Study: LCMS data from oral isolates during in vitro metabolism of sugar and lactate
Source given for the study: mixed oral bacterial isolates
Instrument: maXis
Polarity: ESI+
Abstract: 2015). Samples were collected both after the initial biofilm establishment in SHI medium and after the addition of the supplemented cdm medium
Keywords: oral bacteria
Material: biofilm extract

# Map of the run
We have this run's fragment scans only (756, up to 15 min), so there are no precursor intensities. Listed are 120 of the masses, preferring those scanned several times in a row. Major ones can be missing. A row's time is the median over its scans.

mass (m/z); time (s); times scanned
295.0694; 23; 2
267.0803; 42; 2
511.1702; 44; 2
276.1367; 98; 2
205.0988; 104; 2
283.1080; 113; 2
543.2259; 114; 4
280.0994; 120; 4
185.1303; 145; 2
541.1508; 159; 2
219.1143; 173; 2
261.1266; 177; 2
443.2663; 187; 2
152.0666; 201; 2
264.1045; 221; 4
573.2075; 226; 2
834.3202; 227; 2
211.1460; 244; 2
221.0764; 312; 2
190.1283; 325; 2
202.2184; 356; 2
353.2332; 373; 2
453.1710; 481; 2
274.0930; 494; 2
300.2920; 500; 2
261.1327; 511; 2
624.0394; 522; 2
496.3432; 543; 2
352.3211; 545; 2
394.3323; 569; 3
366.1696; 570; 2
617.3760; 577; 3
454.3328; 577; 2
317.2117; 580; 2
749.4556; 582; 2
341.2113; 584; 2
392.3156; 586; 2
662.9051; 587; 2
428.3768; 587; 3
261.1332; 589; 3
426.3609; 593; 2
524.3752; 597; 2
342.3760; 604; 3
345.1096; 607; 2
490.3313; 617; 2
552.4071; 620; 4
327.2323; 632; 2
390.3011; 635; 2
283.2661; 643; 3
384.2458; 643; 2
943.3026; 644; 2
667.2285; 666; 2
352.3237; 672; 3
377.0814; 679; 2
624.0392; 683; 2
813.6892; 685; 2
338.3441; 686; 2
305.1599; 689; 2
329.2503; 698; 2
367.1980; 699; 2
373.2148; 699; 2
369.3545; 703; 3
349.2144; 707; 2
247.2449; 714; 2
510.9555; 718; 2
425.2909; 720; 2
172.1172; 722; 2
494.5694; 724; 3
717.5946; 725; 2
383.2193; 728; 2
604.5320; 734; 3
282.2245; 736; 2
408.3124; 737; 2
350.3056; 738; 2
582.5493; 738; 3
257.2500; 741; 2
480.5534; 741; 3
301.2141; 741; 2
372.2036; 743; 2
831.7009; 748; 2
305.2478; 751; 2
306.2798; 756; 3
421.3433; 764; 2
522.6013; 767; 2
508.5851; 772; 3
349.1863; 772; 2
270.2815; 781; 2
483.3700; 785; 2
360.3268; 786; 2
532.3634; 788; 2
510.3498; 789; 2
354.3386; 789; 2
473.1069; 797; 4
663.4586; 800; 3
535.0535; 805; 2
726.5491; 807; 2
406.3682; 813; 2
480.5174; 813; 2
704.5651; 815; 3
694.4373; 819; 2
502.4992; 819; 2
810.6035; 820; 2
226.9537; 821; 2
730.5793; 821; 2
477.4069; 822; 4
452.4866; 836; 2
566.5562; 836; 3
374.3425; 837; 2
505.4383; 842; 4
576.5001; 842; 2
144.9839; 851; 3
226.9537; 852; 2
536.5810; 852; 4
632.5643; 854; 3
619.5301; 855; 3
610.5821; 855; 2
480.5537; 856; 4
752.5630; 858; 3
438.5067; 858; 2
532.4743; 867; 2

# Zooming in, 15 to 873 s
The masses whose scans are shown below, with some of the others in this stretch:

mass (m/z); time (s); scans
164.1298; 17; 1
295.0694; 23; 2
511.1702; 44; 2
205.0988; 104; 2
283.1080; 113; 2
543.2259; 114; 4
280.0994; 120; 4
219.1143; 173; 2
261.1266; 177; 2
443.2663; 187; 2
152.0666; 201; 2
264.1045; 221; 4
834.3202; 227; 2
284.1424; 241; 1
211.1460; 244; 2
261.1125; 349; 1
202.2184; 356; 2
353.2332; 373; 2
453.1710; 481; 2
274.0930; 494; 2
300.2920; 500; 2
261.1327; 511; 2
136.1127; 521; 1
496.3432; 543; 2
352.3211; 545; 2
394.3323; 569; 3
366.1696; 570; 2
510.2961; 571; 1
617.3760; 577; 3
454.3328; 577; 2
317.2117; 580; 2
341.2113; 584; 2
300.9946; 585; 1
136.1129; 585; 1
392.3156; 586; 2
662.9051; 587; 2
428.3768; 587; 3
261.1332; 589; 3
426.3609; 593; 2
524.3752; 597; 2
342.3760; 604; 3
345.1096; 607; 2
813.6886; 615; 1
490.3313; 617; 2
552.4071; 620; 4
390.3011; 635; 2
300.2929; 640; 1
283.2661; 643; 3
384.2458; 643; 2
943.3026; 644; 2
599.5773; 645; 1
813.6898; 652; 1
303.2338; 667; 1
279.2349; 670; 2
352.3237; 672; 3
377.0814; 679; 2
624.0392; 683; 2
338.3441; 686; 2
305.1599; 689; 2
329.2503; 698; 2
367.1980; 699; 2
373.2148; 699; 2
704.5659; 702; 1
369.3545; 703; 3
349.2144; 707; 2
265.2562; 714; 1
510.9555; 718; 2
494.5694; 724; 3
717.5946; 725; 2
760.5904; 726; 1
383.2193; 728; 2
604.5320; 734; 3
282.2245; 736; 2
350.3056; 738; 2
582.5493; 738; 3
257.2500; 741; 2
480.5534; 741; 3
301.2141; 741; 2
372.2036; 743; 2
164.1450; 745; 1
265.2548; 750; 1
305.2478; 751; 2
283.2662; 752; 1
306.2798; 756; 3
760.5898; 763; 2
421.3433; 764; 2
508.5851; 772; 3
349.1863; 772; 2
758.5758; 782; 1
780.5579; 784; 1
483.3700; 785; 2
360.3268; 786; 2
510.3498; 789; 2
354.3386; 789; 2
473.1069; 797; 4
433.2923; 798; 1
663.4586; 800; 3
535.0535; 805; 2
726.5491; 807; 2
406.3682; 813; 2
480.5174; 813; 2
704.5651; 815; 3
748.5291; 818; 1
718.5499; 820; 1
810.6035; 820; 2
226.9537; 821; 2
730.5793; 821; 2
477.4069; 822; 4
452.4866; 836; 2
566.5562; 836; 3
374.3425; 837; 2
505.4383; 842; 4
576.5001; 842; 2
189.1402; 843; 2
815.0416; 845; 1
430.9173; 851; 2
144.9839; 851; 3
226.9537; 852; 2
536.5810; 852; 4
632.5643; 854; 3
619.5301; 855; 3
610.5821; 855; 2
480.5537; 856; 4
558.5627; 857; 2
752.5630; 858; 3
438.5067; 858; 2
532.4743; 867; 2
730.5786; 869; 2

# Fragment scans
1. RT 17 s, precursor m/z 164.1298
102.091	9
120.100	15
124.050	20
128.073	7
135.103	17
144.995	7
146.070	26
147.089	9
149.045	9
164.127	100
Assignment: No confident match or formula.

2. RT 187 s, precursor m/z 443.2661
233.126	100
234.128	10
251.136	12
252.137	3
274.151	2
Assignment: Composition C22H36N4NaO4+; not identified further.

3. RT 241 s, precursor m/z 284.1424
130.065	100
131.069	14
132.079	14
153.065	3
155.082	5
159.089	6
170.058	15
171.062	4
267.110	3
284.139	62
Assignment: [M+H]+ of C16H17N3O2: cyclo(L-Trp-L-Pro), O=C1NC(Cc2c[nH]c3ccccc23)C(=O)N2CCCC12, or an isomer much like it. Likely class: Carboxylic acids and derivatives.
Assigned peaks:
- 284.139 precursor
- 170.058 C11H8NO+
- 155.082 C7H11N2O2+
- 132.079 C9H10N+
- 130.065 C9H8N+

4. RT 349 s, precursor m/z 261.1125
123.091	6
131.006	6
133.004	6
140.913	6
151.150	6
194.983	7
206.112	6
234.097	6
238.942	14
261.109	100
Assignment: Unknown.

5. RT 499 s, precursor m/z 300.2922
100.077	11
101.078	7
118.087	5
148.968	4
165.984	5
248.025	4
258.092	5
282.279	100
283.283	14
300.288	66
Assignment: Ion C18H38NO2+, likely [M+H]+ of C18H37NO2; structure open.
Assigned peaks:
- 300.288 precursor
- 282.279 C18H36NO+ loss of H2O
- 118.087 C5H12NO2+
- 100.077 C5H10NO+

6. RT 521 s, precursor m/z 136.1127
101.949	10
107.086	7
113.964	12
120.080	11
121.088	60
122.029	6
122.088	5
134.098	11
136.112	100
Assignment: Composition C9H14N+; not identified further.
Assigned peaks:
- 136.112 precursor
- 120.080 C8H10N+ loss of CH4
- 107.086 C8H11+ loss of CH3N

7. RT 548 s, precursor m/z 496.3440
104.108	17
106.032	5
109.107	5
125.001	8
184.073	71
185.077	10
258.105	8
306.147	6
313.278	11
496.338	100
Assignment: Level 3: LPC 16:0 | C24H50NO7P | [M+H]+. Branching and the place of the chain on the backbone are not determined.
Assigned peaks:
- 496.338 precursor
- 125.001 C2H6O4P+
- 104.108 C5H14NO+

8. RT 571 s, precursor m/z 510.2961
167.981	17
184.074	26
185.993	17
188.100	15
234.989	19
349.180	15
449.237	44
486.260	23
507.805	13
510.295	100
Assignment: Not annotated.

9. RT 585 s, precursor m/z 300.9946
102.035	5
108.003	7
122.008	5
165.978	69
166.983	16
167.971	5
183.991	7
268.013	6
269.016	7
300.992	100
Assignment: Ion C14H9N2S3+, likely [M+H]+ of C14H8N2S3; structure open.
Assigned peaks:
- 300.992 precursor
- 165.978 C7H4NS2+
- 102.035 C7H4N+
Possible structures for C14H8N2S3 [M+H]+ (probability):
- 0.10 2-(1,3-benzothiazol-2-ylsulfanyl)-1,3-benzothiazole, c1ccc2sc(Sc3nc4ccccc4s3)nc2c1
- 0.90 not listed

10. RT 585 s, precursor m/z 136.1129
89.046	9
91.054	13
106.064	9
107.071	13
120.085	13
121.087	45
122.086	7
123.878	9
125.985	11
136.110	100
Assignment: Composition C9H14N+; not identified further.
Assigned peaks:
- 136.110 precursor
- 106.064 C7H8N+ loss of C2H6
- 91.054 C7H7+ loss of C2H7N

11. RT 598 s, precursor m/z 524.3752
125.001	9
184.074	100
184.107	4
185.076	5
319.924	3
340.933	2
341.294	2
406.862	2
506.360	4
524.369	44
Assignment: Composition C26H55NO7P+; not identified further.
Assigned peaks:
- 524.369 precursor
- 125.001 C2H6O4P+

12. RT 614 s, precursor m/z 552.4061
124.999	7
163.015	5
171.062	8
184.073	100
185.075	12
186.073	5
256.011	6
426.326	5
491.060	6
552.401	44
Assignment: [M+H]+ of LPC 20:0, C28H58NO7P (rule-based lipid annotation).
Assigned peaks:
- 552.401 precursor
- 184.073 C5H15NO4P+
- 163.015 C5H8O4P+
- 124.999 C2H6O4P+

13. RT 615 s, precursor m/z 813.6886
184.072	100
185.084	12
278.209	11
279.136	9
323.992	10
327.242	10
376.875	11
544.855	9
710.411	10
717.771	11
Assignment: sphingomyelin; SM 42:2;O2; C47H93N2O6P; [M+H]+.
Assigned peaks:
- 278.209 C17H28NO2+
- 184.072 C5H15NO4P+

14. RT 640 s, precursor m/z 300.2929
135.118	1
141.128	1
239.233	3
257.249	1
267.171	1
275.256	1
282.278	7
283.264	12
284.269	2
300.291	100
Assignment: Tentatively Palmitoylethanolamide, CCCCCCCCCCCCCCCC(=O)NCCO or a related isomer (C18H37NO2, [M+H]+).
Assigned peaks:
- 300.291 precursor
- 283.264 C18H35O2+ loss of NH3
- 282.278 C18H36NO+ loss of H2O
- 257.249 C16H33O2+ loss of C2H5N
- 141.128 C9H17O+
- 135.118 C10H15+
Possible structures for C18H37NO2 [M+H]+ (probability):
- 0.25 Palmitoylethanolamide, CCCCCCCCCCCCCCCC(=O)NCCO
- 0.10 N-(3-hydroxypropyl)pentadecanamide, CCCCCCCCCCCCCCC(=O)NCCCO
- 0.65 not listed

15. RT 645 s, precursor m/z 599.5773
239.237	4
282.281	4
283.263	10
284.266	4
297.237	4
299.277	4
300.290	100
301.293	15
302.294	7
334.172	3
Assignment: Appears at about the same time as scan 14, and together they fit one molecule, C18H37NO2, as [M+H]+ there and [2M+H]+ here. The ion is then C36H75N2O4+.
Assigned peaks:
- 300.290 C18H38NO2+
- 283.263 C18H35O2+
- 282.281 C18H36NO+
- 239.237 C16H31O+

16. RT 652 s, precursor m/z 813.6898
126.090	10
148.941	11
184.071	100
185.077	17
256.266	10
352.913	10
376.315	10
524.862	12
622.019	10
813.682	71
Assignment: sphingomyelin; SM 42:2;O2; C47H93N2O6P; [M+H]+.
Assigned peaks:
- 813.682 precursor
- 184.071 C5H15NO4P+
- 126.090 C7H12NO+

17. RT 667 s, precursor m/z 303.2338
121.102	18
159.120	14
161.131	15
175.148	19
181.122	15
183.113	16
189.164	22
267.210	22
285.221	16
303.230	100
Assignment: Composition C20H31O2+; not identified further.
Assigned peaks:
- 303.230 precursor
- 285.221 C20H29O+ loss of H2O
- 267.210 C20H27+ loss of 2 H2O
- 189.164 C14H21+
- 181.122 C11H17O2+
- 175.148 C13H19+
- 161.131 C12H17+
- 121.102 C9H13+

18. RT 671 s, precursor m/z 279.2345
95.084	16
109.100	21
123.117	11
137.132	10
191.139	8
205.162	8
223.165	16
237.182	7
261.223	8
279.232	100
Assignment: Composition C18H31O2+; not identified further.
Assigned peaks:
- 279.232 precursor
- 261.223 C18H29O+ loss of H2O
- 237.182 C15H25O2+ loss of C3H6
- 137.132 C10H17+
- 123.117 C9H15+
- 109.100 C8H13+
- 95.084 C7H11+

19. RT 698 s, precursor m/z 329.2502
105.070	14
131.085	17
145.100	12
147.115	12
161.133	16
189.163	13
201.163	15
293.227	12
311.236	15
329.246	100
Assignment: Composition C22H33O2+; not identified further.
Assigned peaks:
- 329.246 precursor
- 311.236 C22H31O+ loss of H2O
- 293.227 C22H29+ loss of 2 H2O
- 201.163 C15H21+
- 189.163 C14H21+
- 161.133 C12H17+
- 147.115 C11H15+
- 145.100 C11H13+
- 131.085 C10H11+
- 105.070 C8H9+

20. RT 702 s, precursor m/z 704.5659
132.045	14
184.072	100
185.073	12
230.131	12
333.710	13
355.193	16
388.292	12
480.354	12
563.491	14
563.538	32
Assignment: [M+H]+ of PC O-31:1, C39H78NO7P (rule-based lipid annotation).
Assigned peaks:
- 563.538 C37H71O3+
- 388.292 C21H43NO3P+
- 184.072 C5H15NO4P+
- 132.045 C8H6NO+

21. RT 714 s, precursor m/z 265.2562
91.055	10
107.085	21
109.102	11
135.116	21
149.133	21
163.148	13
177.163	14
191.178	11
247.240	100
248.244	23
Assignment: Composition C18H33O+; not identified further.
Assigned peaks:
- 247.240 C18H31+ loss of H2O
- 191.178 C14H23+ loss of C4H10O
- 177.163 C13H21+ loss of C5H12O
- 163.148 C12H19+
- 149.133 C11H17+
- 135.116 C10H15+
- 109.102 C8H13+
- 107.085 C8H11+
- 91.055 C7H7+

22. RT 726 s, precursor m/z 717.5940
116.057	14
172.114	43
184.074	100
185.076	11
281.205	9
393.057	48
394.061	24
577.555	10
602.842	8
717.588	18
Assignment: sphingomyelin; SM 35:1;O2; C40H81N2O6P; [M+H]+.

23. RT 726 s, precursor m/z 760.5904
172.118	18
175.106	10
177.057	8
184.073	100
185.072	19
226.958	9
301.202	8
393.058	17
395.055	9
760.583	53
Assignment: Lipid: PC 34:1 (C42H82NO8P, [M+H]+).
Assigned peaks:
- 760.583 precursor
- 301.202 C16H29O5+
- 184.073 C5H15NO4P+

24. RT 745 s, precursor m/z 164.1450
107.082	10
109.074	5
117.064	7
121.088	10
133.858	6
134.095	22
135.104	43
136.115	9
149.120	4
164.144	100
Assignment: Ion C11H18N+, likely [M+H]+ of C11H17N; structure open.
Assigned peaks:
- 164.144 precursor
- 134.095 C9H12N+ loss of C2H6
Possible structures for C11H18N [M]+ (probability):
- 0.12 ethyl-dimethyl-(3-methylphenyl)azanium, CC[N+](C)(C)c1cccc(C)c1
- 0.88 not listed

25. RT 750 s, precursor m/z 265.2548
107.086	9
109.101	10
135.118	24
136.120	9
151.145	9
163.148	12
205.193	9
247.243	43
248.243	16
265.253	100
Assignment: Composition C18H33O+; not identified further.
Assigned peaks:
- 265.253 precursor
- 247.243 C18H31+ loss of H2O
- 205.193 C15H25+ loss of C3H8O
- 163.148 C12H19+
- 135.118 C10H15+
- 109.101 C8H13+
- 107.086 C8H11+

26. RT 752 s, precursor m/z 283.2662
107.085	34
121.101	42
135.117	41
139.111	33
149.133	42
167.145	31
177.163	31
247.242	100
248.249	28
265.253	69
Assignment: Composition C18H35O2+; not identified further.
Assigned peaks:
- 265.253 C18H33O+ loss of H2O
- 247.242 C18H31+ loss of 2 H2O
- 167.145 C11H19O+
- 149.133 C11H17+
- 139.111 C9H15O+
- 135.117 C10H15+
- 121.101 C9H13+
- 107.085 C8H11+

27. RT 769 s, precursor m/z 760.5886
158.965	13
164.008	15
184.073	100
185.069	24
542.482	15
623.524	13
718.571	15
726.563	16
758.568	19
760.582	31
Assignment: Level 3: PC 34:1 | C42H82NO8P | [M+H]+.
Assigned peaks:
- 760.582 precursor
- 718.571 C40H81NO7P+ loss of C2H2O

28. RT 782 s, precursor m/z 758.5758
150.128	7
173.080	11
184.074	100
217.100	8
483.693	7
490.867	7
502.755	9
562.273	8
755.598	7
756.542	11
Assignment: PC 34:2, C42H80NO8P, [M+H]+; phosphatidylcholine by its class-specific fragments. Only the total of carbons and double bonds is known.
Assigned peaks:
- 173.080 C8H13O4+
- 150.128 C10H16N+

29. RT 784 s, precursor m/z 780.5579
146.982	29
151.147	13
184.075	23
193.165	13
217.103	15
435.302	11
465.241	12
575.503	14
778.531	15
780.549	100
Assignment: Appears at about the same time as scan 28, and together they fit one molecule, C42H80NO8P, as [M+H]+ there and [M+Na]+ here. [M+Na]+ of PC 34:2, C42H80NO8P. Another ion of the same compound would help confirm this.
Assigned peaks:
- 780.549 precursor
- 151.147 C11H19+
- 146.982 C2H5NaO4P+

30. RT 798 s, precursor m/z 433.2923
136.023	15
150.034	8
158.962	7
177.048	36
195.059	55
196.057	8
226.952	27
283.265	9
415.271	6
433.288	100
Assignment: Ion C25H41N2O2S+, likely [M+H]+ of C25H40N2O2S; structure open.
Assigned peaks:
- 433.288 precursor
- 283.265 C18H35O2+
- 195.059 C9H11N2OS+
- 177.048 C9H9N2S+
- 136.023 C7H6NS+
Possible structures for C25H40N2O2S [M+H]+ (probability):
- 0.12 CCCCCCCCCCCCCCCC(=O)OCCNc1nc2ccccc2s1 (in silico)
- 0.88 not listed

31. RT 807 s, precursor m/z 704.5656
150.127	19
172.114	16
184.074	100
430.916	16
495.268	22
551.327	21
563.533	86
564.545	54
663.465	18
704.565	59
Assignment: [M+H]+ of PC O-31:1, C39H78NO7P (rule-based lipid annotation).
Assigned peaks:
- 704.565 precursor
- 172.114 C12H14N+
- 150.127 C10H16N+

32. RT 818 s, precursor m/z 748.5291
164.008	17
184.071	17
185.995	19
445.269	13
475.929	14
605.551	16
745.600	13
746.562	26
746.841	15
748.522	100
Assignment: Comes out with scan 31, and together they fit one molecule, C39H78NO7P, as [M+H]+ there and [M+2Na-H]+ here. Going by this scan only: Formula only (level 4): ion C43H75NO7P+; adduct uncertain.
Assigned peaks:
- 748.522 precursor
- 605.551 C39H73O4+
- 445.269 C23H42O6P+
- 185.995 C6H5NO4P+
- 184.071 C5H15NO4P+

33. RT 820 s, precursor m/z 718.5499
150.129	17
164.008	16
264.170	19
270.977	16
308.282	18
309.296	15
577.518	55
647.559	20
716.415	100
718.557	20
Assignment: Ion formula probably C39H77NO8P+. This scan alone may not settle the call.

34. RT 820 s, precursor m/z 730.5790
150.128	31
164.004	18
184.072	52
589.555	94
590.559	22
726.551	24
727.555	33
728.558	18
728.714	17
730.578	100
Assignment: Composition C41H81NO7P+; not identified further.
Assigned peaks:
- 730.578 precursor
- 589.555 C39H73O3+
- 184.072 C5H15NO4P+
- 150.128 C10H16N+

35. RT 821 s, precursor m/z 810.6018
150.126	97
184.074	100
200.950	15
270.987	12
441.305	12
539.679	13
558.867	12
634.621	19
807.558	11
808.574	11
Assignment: phosphatidylcholine; PC 38:4; C46H84NO8P; [M+H]+.
Assigned peaks:
- 634.621 C45H80N+
- 150.126 C10H16N+

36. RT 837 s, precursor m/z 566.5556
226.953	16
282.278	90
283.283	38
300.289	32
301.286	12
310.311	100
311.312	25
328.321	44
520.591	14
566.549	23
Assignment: Ion C36H72NO3+, likely [M+H]+ of C36H71NO3; structure open.
Assigned peaks:
- 566.549 precursor
- 328.321 C20H42NO2+
- 310.311 C20H40NO+
- 301.286 C22H37+
- 300.289 C18H38NO2+
- 282.278 C18H36NO+
Possible structures for C36H71NO3 [M+H]+ (probability):
- 0.08 CCCCCCCCCCCCCCCCCC(=O)NCCOC(=O)CCCCCCCCCCCCCCC (in silico)
- 0.06 CCCCCCCCCCCCCCCCCC(=O)OCCNC(=O)CCCCCCCCCCCCCCC (in silico)
- 0.05 N-hexadecanoyl-N-(2-hydroxyethyl)octadecanamide, CCCCCCCCCCCCCCCCCC(=O)N(CCO)C(=O)CCCCCCCCCCCCCCC
- 0.81 not listed

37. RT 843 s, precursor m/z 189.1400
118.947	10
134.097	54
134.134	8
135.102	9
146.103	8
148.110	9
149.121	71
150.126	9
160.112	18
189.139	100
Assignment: Composition C12H17N2+; not identified further.
Assigned peaks:
- 189.139 precursor
- 160.112 C11H14N+ loss of CH3N
- 148.110 C10H14N+ loss of C2H3N
- 134.097 C9H12N+ loss of C3H5N

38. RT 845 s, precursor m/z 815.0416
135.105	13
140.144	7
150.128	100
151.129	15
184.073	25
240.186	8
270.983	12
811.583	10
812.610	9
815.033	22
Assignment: Fragments with one fitting formula: 150.128 C10H16N+, 140.144 C9H18N+.

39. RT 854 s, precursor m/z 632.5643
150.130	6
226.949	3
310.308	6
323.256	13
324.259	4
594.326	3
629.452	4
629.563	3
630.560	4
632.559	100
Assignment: Ion formula probably C38H75NNaO4+. Another ion of the same compound would help confirm this.

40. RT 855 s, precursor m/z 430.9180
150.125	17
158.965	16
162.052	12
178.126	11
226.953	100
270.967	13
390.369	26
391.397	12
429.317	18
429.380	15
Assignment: Likely inorganic or metal-containing ion. This scan alone may not settle the call.

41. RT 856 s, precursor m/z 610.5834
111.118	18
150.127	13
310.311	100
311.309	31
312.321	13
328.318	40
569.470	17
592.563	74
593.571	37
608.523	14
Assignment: Ion C38H76NO4+, likely [M+H]+ of C38H75NO4; structure open.
Assigned peaks:
- 592.563 C38H74NO3+ loss of H2O
- 328.318 C20H42NO2+
- 310.311 C20H40NO+
- 150.127 C10H16N+
- 111.118 C8H15+

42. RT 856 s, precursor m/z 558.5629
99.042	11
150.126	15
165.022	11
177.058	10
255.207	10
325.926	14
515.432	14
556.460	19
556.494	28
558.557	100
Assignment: Ion formula probably C36H73NNaO+. Another ion of the same compound would help confirm this.

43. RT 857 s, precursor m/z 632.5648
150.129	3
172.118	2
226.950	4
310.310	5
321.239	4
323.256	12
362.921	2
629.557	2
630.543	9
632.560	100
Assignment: Comes out with scan 41, and together they fit one molecule, C38H75NO4, as [M+H]+ there and [M+Na]+ here. So this ion is probably C38H75NNaO4+.

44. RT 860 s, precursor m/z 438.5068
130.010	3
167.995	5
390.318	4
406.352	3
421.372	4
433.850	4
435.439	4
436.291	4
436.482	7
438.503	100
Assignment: Ion formula probably C30H64N+. This scan alone may not settle the call.

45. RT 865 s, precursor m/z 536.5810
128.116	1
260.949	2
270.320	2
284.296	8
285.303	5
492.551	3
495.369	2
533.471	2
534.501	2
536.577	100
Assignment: Ion formula probably C36H74NO+.

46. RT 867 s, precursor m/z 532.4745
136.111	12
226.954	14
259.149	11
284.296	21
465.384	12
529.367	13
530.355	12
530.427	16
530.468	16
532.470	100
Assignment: Ion formula probably C32H63NNaO3+. Another ion of the same compound would help confirm this.

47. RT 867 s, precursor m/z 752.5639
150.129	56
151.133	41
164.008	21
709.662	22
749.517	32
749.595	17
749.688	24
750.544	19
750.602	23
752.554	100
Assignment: Ion formula probably C41H80NNaO7P+. Another ion of the same compound would help confirm this.

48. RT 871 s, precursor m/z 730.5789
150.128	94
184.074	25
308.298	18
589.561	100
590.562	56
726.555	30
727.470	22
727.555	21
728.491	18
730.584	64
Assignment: Neutral losses: C2H8NO4P to 589.561. Fragments with one fitting formula: 150.128 C10H16N+.

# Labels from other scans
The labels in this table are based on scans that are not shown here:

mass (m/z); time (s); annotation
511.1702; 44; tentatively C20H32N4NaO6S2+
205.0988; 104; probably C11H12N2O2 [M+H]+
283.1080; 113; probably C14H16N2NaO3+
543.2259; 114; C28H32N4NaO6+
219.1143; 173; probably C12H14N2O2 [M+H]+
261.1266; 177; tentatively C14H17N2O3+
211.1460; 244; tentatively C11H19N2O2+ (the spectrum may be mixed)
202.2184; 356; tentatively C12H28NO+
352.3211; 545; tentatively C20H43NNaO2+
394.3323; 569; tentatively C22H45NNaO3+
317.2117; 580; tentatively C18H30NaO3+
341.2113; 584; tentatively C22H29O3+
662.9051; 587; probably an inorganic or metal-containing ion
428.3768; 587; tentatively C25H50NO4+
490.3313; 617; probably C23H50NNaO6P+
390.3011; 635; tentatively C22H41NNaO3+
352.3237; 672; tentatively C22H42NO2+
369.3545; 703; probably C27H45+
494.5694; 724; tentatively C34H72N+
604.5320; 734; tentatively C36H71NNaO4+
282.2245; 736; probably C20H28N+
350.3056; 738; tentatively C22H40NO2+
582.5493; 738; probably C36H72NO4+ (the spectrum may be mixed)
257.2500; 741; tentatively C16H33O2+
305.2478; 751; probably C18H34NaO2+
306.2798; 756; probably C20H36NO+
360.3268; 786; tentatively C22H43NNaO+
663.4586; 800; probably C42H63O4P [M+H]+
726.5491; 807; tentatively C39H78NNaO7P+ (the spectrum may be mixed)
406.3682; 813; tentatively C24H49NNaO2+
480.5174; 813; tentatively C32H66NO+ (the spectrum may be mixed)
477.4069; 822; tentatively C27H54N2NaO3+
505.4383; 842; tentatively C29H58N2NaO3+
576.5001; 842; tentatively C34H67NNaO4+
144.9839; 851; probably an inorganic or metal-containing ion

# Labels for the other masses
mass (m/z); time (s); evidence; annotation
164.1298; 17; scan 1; no label
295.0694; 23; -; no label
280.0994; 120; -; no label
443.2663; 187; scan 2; C22H36N4NaO4+
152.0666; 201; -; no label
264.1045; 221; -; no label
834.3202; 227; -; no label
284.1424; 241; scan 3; cyclo(L-Trp-L-Pro) or an isomer, C16H17N3O2 [M+H]+
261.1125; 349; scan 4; no label
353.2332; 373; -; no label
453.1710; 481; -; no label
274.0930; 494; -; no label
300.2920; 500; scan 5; probably C18H37NO2 [M+H]+
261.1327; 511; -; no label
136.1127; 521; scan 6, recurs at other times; C9H14N+ (perhaps background, or a peak's tail)
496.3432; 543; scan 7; LPC 16:0, C24H50NO7P [M+H]+
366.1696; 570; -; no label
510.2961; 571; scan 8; no label
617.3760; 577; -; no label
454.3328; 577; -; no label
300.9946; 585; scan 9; probably C14H8N2S3 [M+H]+
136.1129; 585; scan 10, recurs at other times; C9H14N+ (perhaps background, or a peak's tail)
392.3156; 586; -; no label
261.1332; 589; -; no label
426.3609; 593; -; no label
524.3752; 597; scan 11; C26H55NO7P+
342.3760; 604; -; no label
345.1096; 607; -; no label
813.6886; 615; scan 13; SM 42:2;O2, C47H93N2O6P [M+H]+
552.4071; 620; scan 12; LPC 20:0, C28H58NO7P [M+H]+
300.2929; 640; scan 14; tentatively Palmitoylethanolamide or an isomer, C18H37NO2 [M+H]+
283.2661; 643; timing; probably [M+H-NH3]+ of the molecule that gives 300.2929 (tentatively Palmitoylethanolamide or an isomer)
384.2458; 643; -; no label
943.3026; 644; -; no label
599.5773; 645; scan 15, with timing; probably [2M+H]+ of the molecule that gives 300.2929 (tentatively Palmitoylethanolamide or an isomer)
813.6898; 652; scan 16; SM 42:2;O2, C47H93N2O6P [M+H]+
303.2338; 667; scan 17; C20H31O2+
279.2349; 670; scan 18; C18H31O2+
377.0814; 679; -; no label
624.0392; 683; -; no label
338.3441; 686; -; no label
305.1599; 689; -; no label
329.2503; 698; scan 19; C22H33O2+
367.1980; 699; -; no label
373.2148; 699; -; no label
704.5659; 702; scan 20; PC O-31:1, C39H78NO7P [M+H]+
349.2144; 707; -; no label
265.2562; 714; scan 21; C18H33O+
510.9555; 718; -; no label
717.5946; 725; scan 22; SM 35:1;O2, C40H81N2O6P [M+H]+
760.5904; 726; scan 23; PC 34:1, C42H82NO8P [M+H]+
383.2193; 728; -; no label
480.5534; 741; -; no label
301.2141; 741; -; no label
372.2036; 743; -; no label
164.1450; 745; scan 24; probably C11H17N [M+H]+
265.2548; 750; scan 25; C18H33O+
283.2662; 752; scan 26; C18H35O2+
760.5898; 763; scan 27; PC 34:1, C42H82NO8P [M+H]+
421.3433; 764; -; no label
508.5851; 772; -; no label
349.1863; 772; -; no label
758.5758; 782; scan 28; PC 34:2, C42H80NO8P [M+H]+
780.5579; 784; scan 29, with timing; probably [M+Na]+ of the molecule that gives 758.5758 (PC 34:2)
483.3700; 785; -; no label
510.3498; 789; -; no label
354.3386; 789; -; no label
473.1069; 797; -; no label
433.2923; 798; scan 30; probably C25H40N2O2S [M+H]+
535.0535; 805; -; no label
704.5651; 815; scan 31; PC O-31:1, C39H78NO7P [M+H]+
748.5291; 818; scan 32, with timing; C43H75NO7P+, though it may just be [M+2Na-H]+ of the molecule that gives 704.5651 (PC O-31:1)
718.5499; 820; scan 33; tentatively C39H77NO8P+
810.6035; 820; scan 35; PC 38:4, C46H84NO8P [M+H]+
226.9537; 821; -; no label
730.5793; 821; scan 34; C41H81NO7P+
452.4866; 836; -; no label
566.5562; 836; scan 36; probably C36H71NO3 [M+H]+
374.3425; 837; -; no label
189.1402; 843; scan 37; C12H17N2+
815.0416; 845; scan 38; no label
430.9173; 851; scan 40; probably an inorganic or metal-containing ion
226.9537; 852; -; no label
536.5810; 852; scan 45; tentatively C36H74NO+
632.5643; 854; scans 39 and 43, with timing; probably [M+Na]+ of the molecule that gives 610.5821 (C38H75NO4)
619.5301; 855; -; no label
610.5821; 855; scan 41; probably C38H75NO4 [M+H]+
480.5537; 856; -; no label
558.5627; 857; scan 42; tentatively C36H73NNaO+
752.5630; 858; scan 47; tentatively C41H80NNaO7P+
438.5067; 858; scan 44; tentatively C30H64N+
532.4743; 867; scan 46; tentatively C32H63NNaO3+
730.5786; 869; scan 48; no label

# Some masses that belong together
- At 640 s, 3 masses probably come from one molecule, tentatively Palmitoylethanolamide or an isomer (C18H37NO2): 300.2929 [M+H]+, 599.5773 [2M+H]+ and 283.2661 [M+H-NH3]+.
- At 782 s, 2 masses probably come from one molecule, PC 34:2 (C42H80NO8P): 758.5758 [M+H]+ and 780.5579 [M+Na]+.
- At 855 s, 2 masses probably come from one molecule, C38H75NO4: 610.5821 [M+H]+ and 632.5643 [M+Na]+.